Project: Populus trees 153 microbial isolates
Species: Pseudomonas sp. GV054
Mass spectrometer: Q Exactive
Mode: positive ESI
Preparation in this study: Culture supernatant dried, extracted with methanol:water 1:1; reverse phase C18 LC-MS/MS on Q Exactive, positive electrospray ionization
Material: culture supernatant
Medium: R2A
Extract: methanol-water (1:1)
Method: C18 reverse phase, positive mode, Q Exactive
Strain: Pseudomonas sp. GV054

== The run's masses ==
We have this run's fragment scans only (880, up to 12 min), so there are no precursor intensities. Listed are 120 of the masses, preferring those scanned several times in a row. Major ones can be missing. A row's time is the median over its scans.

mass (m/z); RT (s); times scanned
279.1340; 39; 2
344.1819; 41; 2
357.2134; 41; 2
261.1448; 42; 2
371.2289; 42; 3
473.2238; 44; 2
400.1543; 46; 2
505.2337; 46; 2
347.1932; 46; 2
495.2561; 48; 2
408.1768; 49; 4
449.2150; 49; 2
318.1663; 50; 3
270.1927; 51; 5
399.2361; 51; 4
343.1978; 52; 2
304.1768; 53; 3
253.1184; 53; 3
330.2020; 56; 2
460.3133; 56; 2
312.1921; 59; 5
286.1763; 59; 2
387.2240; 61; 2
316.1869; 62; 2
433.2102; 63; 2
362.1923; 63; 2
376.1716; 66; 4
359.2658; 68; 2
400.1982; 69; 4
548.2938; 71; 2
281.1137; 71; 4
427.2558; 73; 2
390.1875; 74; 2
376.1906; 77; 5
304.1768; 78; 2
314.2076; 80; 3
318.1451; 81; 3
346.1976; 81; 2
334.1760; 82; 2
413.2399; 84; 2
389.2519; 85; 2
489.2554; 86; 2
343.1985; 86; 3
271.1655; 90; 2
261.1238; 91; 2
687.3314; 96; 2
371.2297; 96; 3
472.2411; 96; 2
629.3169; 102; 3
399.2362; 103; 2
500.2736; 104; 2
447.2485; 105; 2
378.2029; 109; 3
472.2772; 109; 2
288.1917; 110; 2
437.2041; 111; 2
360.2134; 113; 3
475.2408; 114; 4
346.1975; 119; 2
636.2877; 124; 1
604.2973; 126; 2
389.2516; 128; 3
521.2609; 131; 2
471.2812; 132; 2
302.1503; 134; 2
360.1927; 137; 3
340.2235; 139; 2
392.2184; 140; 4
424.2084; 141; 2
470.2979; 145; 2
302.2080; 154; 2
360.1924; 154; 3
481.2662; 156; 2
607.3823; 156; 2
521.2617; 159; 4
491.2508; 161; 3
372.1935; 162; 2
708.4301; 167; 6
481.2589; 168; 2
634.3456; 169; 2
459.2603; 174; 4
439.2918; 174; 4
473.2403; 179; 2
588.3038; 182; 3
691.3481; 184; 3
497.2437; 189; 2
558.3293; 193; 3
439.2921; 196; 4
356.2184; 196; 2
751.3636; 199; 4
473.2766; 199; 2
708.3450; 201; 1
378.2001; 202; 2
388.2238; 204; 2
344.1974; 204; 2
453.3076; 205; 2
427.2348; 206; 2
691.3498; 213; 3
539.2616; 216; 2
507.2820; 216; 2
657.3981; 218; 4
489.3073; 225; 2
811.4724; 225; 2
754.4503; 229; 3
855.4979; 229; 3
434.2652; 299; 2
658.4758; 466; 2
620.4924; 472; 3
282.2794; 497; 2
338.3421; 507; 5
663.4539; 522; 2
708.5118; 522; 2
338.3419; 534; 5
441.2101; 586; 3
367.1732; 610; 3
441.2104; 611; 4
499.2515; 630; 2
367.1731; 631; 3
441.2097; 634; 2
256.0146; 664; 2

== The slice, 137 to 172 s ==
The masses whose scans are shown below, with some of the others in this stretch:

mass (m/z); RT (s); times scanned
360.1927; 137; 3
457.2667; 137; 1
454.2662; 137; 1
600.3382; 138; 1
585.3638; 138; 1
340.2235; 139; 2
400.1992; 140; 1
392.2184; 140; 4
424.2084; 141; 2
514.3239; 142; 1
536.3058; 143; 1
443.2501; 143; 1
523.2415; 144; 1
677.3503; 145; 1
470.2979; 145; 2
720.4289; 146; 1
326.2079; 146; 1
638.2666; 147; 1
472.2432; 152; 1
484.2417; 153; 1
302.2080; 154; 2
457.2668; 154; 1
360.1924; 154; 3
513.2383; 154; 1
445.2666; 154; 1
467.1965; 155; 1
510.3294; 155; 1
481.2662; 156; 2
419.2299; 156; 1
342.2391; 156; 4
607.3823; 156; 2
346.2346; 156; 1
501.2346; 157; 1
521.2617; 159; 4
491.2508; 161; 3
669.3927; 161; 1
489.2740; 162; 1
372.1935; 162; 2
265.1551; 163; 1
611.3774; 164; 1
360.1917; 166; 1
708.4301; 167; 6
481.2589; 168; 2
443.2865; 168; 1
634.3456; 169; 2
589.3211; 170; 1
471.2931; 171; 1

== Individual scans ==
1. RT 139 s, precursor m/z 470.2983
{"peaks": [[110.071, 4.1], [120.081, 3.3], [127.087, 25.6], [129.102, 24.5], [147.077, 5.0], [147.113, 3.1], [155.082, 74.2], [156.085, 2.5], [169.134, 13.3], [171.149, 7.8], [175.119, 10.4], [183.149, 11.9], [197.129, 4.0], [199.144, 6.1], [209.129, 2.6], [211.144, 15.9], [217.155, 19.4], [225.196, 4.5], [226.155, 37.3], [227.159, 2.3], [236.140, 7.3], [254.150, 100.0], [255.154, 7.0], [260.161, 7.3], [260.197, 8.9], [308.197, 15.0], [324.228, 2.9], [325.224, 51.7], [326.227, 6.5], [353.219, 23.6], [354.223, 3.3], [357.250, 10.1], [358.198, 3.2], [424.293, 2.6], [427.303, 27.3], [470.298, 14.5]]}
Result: Fragments: 254.150 C12H20N3O3+, 155.082 C7H11N2O2+. Ion C22H40N5O6+, likely [M+H]+ of C22H39N5O6; structure open. Estimated probability 0.90.
Structure candidates for C22H39N5O6 [M+H]+, most likely first:
  0.12 CC(C)C(NC(=O)C(NC(=O)C(NC(=O)C1CCCN1C(=O)CN)C(C)C)C(C)C)C(=O)O (in silico)
  0.88 not listed

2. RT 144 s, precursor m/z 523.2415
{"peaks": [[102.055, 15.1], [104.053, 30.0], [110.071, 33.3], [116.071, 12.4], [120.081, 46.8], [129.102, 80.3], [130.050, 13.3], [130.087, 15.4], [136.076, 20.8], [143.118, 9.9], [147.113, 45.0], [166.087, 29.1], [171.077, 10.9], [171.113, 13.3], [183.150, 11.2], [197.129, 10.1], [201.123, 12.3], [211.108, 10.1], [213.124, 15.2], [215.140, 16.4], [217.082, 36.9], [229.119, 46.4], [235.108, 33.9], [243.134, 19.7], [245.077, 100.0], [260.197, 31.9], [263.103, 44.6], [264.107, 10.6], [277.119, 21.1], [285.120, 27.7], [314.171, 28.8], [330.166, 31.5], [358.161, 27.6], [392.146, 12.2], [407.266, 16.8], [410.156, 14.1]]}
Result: Ion C24H35N4O9+, likely [M+H]+ of C24H34N4O9; structure open. This scan alone may not settle the call. Estimated probability 0.70.

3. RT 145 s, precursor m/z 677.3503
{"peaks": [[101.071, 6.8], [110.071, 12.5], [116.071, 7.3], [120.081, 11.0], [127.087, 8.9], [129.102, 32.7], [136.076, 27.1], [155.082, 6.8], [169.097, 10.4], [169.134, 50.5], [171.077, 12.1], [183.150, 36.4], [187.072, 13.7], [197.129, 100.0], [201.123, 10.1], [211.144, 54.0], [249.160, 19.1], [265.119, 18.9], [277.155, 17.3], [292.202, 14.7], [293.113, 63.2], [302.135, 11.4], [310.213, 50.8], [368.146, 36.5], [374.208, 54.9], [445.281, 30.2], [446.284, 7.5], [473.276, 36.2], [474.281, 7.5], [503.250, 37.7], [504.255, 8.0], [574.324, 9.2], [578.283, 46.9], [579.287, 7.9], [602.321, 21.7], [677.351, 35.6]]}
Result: By mass alone: 171.077 C7H11N2O3+, 169.134 C9H17N2O+, 169.097 C8H13N2O2+, 136.076 C8H10NO+, 110.071 C5H8N3+. Candidate ion formulas, none certain: C32H49N6O10+ 0.17.

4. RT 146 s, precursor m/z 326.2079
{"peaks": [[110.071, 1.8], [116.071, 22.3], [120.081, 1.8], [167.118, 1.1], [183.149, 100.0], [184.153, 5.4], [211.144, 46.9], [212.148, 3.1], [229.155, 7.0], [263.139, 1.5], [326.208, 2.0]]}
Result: Assigned ions: 211.144 C11H19N2O2+, 183.149 C10H19N2O+. Ion C16H28N3O4+, likely [M+H]+ of C16H27N3O4; structure open. Estimated probability 0.99.
Structure candidates for C16H27N3O4 [M+H]+, most likely first:
  0.47 Pro-Ile-Pro, CCC(C)C(NC(=O)C1CCCN1)C(=O)N1CCCC1C(=O)O
  0.14 Pro-Leu-Pro, CC(C)CC(NC(=O)C1CCCN1)C(=O)N1CCCC1C(=O)O
  0.39 not listed

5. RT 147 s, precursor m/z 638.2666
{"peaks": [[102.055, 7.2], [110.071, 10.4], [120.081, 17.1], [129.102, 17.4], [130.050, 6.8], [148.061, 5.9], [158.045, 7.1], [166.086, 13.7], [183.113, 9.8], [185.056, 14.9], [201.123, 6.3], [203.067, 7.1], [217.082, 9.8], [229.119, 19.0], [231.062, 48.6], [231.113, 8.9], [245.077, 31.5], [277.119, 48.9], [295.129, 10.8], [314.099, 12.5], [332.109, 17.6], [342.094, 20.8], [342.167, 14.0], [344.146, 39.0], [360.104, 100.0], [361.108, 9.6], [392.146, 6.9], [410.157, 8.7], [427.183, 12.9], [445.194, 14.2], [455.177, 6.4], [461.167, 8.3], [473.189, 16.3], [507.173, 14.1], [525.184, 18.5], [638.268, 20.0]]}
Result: Ion C28H40N5O12+, likely [M+H]+ of C28H39N5O12; structure open. Estimated probability 1.00. Class: Carboxylic acids and derivatives.

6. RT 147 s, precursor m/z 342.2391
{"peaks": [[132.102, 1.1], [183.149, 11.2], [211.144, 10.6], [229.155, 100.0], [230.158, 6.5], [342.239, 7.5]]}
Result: Fragments: 229.155 C11H21N2O3+, 211.144 C11H19N2O2+, 183.149 C10H19N2O+. diprotin A, CCC(C)C(N)C(=O)N1CCCC1C(=O)NC(C(=O)O)C(C)CC or a close isomer (C17H31N3O4, [M+H]+). Estimated probability 0.98. Class: Carboxylic acids and derivatives.
Structure candidates for C17H31N3O4 [M+H]+, most likely first:
  0.20 diprotin A, CCC(C)C(N)C(=O)N1CCCC1C(=O)NC(C(=O)O)C(C)CC
  0.07 Leu-Pro-Ile, CCC(C)C(NC(=O)C1CCCN1C(=O)C(N)CC(C)C)C(=O)O
  0.06 Ile-Pro-Leu, CCC(C)C(N)C(=O)N1CCCC1C(=O)NC(CC(C)C)C(=O)O
  0.05 Leu-Pro-Leu, CC(C)CC(N)C(=O)N1CCCC1C(=O)NC(CC(C)C)C(=O)O
  0.62 not listed

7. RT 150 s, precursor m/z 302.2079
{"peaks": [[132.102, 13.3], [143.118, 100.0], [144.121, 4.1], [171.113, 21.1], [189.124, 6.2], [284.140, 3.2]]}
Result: Assigned ions: 189.124 C8H17N2O3+, 171.113 C8H15N2O2+, 143.118 C7H15N2O+, 132.102 C6H14NO2+. Ion C14H28N3O4+, likely [M+H]+ of C14H27N3O4; structure open. Estimated probability 0.99.
Structure candidates for C14H27N3O4 [M+H]+, most likely first:
  0.07 Gly-Leu-Leu, CC(C)CC(NC(=O)C(CC(C)C)NC(=O)CN)C(=O)O
  0.06 Gly-Leu-Ile, CCC(C)C(NC(=O)C(CC(C)C)NC(=O)CN)C(=O)O
  0.05 CC(C)CC(N)C(=O)NCC(=O)NC(CC(C)C)C(=O)O
  0.82 not listed

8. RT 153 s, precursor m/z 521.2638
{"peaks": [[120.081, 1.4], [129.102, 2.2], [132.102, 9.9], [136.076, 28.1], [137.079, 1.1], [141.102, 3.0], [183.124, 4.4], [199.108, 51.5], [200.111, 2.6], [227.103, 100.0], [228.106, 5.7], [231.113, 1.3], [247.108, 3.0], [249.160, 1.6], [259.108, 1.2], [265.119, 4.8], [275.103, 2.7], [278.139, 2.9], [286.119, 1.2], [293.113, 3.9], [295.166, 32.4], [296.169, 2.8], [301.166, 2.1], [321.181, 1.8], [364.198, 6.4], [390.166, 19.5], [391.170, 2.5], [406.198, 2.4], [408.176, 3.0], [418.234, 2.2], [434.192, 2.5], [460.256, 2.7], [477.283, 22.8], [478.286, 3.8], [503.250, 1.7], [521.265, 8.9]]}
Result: Fragment formulas: 227.103 C10H15N2O4+, 199.108 C9H15N2O3+. Ion C25H37N4O8+, likely [M+H]+ of C25H36N4O8; structure open. Estimated probability 0.98. Class: Polypeptides.

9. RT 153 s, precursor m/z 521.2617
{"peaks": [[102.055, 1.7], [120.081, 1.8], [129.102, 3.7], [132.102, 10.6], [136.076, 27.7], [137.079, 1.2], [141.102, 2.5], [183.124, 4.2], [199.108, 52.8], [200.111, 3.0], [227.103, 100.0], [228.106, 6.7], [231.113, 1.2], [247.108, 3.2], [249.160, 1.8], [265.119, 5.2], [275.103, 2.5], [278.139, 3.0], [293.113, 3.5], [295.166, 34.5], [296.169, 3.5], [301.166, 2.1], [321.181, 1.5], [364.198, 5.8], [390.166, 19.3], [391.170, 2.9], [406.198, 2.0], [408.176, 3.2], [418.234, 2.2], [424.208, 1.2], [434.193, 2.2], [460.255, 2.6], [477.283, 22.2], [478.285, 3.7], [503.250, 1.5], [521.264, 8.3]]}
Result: Ion C25H37N4O8+, likely [M+H]+ of C25H36N4O8; structure open. Estimated probability 0.98. Class: Polypeptides.

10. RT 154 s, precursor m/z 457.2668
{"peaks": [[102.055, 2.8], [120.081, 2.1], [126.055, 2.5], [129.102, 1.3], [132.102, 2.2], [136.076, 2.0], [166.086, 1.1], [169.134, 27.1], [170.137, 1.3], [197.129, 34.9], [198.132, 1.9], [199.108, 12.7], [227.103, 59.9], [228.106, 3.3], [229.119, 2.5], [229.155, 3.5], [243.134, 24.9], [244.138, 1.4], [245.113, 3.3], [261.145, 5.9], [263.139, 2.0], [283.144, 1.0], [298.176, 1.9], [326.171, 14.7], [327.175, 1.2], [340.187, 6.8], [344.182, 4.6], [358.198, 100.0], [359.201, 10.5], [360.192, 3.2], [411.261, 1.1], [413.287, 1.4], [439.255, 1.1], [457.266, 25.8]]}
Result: Assigned ions: 358.198 C16H28N3O6+, 326.171 C15H24N3O5+, 243.134 C11H19N2O4+, 227.103 C10H15N2O4+, 197.129 C10H17N2O2+, 169.134 C9H17N2O+. Ion C21H37N4O7+, likely [M+H]+ of C21H36N4O7; structure open. Estimated probability 0.99.

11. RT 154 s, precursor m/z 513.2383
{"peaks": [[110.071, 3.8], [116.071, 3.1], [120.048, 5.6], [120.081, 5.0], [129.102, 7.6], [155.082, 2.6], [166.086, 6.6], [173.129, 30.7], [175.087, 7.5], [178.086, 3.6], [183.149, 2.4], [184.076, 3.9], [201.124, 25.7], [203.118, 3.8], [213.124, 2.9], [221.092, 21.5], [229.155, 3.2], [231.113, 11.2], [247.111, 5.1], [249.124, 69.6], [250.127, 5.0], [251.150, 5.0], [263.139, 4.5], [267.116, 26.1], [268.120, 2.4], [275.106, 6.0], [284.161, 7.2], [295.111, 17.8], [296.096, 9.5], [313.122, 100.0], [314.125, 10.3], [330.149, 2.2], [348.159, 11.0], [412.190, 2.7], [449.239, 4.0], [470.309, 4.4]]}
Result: Ion C23H37N4O7S+, likely [M+H]+ of C23H36N4O7S; structure open. Estimated probability 1.00. Class: Carboxylic acids and derivatives.

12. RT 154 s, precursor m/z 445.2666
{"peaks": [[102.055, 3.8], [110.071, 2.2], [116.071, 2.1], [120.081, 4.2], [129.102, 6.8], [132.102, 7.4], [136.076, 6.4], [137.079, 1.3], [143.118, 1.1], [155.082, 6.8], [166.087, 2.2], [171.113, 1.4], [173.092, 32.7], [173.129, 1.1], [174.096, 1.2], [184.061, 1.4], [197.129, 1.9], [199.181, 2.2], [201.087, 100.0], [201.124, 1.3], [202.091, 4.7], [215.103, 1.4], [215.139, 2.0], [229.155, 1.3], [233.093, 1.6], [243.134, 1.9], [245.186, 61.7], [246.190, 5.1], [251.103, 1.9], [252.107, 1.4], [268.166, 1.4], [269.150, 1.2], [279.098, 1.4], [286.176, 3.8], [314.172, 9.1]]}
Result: Assigned product ions: 314.172 C14H24N3O5+, 245.186 C12H25N2O3+, 201.087 C8H13N2O4+, 173.092 C7H13N2O3+, 155.082 C7H11N2O2+, 132.102 C6H14NO2+. Ion C20H37N4O7+, likely [M+H]+ of C20H36N4O7; structure open. Estimated probability 1.00. Class: Polypeptides.

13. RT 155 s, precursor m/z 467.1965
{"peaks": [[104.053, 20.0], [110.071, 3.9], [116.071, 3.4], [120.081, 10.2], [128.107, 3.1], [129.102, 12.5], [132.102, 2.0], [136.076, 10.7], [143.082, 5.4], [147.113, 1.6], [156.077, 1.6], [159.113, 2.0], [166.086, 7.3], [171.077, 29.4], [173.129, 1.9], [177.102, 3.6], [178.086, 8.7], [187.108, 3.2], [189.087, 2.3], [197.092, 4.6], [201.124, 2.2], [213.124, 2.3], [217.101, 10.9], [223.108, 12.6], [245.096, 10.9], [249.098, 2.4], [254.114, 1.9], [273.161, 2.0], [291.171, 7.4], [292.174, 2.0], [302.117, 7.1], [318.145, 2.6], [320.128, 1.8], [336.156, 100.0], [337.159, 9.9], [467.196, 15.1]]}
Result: Assigned product ions: 336.156 C16H22N3O5+, 171.077 C7H11N2O3+, 104.053 C4H10NS+. Ion C21H31N4O6S+, likely [M+H]+ of C21H30N4O6S; structure open. Estimated probability 0.99. Class: Carboxylic acids and derivatives.
Structure candidates for C21H30N4O6S [M+H]+, most likely first:
  0.17 CSCCC(N)C(=O)N1CC(O)CC1C(=O)NCC(=O)NC(Cc1ccccc1)C(=O)O (in silico)
  0.83 not listed

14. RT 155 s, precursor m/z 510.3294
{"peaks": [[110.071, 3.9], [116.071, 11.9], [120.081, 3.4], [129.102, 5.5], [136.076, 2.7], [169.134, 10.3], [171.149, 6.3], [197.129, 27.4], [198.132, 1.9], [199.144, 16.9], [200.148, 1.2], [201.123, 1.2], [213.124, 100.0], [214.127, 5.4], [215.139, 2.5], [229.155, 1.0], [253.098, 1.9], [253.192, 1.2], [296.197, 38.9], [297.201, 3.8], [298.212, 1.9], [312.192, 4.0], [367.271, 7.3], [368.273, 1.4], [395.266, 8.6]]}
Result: Peaks explained: 296.197 C15H26N3O3+, 213.124 C10H17N2O3+, 199.144 C10H19N2O2+, 197.129 C10H17N2O2+, 169.134 C9H17N2O+, 116.071 C5H10NO2+. Ion C25H44N5O6+, likely [M+H]+ of C25H43N5O6; structure open. Estimated probability 1.00. Class: Polypeptides.
Structure candidates for C25H43N5O6 [M+H]+, most likely first:
  0.49 CC(C)C(N)C(=O)NC(C(=O)NC(C(=O)N1CCCC1C(=O)N1CCCC1C(=O)O)C(C)C)C(C)C
  0.03 CC(C)C(N)C(=O)NC(C(=O)N1CCCC1C(=O)NC(C(=O)N1CCCC1C(=O)O)C(C)C)C(C)C
  0.48 not listed

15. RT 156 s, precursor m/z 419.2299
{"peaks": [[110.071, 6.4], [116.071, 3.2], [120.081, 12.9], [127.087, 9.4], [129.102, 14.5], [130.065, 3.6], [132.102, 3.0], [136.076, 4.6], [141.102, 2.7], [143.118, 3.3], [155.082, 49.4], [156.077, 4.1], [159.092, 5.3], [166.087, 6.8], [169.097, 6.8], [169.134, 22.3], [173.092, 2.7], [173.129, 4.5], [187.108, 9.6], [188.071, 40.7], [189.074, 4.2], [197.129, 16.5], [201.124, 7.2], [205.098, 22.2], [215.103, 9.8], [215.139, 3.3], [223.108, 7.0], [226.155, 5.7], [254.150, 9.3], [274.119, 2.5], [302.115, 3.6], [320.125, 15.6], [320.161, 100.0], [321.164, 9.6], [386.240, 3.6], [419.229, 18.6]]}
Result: Peaks explained: 320.161 C16H22N3O4+, 188.071 C11H10NO2+, 169.134 C9H17N2O+, 155.082 C7H11N2O2+. Ion C21H31N4O5+, likely [M+H]+ of C21H30N4O5; structure open. Estimated probability 0.90. Class: Polypeptides.

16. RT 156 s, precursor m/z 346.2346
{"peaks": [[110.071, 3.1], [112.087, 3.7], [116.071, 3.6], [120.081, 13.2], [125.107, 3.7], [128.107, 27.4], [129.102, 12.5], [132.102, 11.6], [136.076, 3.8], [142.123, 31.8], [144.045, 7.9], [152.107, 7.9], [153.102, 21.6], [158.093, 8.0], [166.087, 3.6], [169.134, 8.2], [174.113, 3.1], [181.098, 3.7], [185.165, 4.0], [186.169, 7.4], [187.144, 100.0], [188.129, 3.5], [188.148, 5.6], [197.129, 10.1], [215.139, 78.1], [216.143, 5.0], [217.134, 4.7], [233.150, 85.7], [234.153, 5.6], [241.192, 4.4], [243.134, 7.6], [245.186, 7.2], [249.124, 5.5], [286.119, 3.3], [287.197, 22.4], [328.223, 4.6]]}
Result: Assigned ions: 233.150 C10H21N2O4+, 187.144 C9H19N2O2+. Ion C16H32N3O5+, likely [M+H]+ of C16H31N3O5; structure open. Estimated probability 0.98.

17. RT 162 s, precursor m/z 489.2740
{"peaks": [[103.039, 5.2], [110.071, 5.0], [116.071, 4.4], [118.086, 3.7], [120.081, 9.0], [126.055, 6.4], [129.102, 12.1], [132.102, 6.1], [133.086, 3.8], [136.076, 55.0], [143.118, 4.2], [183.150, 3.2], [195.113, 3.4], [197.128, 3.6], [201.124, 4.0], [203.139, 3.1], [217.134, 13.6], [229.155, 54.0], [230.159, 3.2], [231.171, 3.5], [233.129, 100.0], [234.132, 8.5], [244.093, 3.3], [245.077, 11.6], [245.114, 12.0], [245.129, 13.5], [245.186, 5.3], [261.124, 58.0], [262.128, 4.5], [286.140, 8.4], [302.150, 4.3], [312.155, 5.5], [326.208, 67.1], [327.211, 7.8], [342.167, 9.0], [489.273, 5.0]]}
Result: By mass alone: 136.076 C8H10NO+, 132.102 C6H14NO2+, 126.055 C6H8NO2+, 103.039 C4H7O3+.

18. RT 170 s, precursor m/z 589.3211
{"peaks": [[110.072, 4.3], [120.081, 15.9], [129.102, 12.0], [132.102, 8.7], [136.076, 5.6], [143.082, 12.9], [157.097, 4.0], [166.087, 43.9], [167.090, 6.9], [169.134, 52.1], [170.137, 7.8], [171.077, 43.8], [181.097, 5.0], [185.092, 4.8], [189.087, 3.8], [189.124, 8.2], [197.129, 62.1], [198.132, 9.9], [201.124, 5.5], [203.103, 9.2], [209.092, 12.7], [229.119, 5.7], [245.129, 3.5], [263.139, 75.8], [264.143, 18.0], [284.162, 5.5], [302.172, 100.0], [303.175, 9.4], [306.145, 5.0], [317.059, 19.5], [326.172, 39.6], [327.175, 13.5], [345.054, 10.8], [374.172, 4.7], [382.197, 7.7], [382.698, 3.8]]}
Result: Ion formula probably C25H45N6O10+. Another ion of the same compound would help confirm this. Estimated probability 0.52.

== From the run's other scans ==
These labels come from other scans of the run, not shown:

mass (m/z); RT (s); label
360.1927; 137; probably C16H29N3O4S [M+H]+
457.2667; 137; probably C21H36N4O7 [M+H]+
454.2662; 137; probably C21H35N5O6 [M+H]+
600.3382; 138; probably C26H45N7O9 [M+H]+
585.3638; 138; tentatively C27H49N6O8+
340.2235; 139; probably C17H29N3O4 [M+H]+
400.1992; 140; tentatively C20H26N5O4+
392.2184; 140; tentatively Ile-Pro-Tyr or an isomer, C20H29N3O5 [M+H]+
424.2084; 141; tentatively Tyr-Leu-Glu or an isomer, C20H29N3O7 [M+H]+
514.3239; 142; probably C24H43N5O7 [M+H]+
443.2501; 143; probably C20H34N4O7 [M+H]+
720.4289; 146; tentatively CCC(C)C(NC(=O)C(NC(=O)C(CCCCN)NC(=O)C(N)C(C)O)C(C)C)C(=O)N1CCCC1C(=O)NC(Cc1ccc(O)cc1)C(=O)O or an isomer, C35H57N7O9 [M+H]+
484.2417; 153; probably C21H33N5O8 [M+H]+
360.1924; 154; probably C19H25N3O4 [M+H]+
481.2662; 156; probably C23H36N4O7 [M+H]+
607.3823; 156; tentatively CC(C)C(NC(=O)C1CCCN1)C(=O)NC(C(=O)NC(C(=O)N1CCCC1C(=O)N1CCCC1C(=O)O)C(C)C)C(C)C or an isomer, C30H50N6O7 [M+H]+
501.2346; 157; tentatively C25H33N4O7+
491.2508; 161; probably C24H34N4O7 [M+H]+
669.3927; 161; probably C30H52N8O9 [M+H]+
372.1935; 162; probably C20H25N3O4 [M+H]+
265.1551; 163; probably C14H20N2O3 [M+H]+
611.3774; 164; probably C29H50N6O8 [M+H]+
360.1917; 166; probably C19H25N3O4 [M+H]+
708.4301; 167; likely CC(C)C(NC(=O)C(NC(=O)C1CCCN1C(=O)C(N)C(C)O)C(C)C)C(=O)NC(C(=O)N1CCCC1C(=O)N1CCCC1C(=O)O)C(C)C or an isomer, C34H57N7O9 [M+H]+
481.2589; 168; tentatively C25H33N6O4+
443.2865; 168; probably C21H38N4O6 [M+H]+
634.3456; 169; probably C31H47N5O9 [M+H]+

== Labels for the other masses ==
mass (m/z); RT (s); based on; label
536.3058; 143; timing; probably [M+Na]+ of the molecule that gives 514.3239 (C24H43N5O7)
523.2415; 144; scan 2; probably C24H34N4O9 [M+H]+
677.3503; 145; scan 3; unassigned
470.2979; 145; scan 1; probably C22H39N5O6 [M+H]+
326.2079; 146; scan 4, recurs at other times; probably C16H27N3O4 [M+H]+ (perhaps background, or a peak's tail)
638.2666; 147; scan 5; probably C28H39N5O12 [M+H]+
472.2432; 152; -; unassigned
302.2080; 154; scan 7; probably C14H27N3O4 [M+H]+
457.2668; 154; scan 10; probably C21H36N4O7 [M+H]+
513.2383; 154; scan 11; probably C23H36N4O7S [M+H]+
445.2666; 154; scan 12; probably C20H36N4O7 [M+H]+
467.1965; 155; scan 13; probably C21H30N4O6S [M+H]+
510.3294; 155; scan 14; probably C25H43N5O6 [M+H]+
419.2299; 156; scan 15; probably C21H30N4O5 [M+H]+
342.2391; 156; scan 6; diprotin A or an isomer, C17H31N3O4 [M+H]+
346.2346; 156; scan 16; probably C16H31N3O5 [M+H]+
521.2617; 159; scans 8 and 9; probably C25H36N4O8 [M+H]+
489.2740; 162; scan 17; unassigned
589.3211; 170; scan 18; tentatively C25H45N6O10+
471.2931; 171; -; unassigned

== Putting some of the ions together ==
- At 142 s, 2 masses probably come from one molecule, C24H43N5O7: 514.3239 [M+H]+ and 536.3058 [M+Na]+.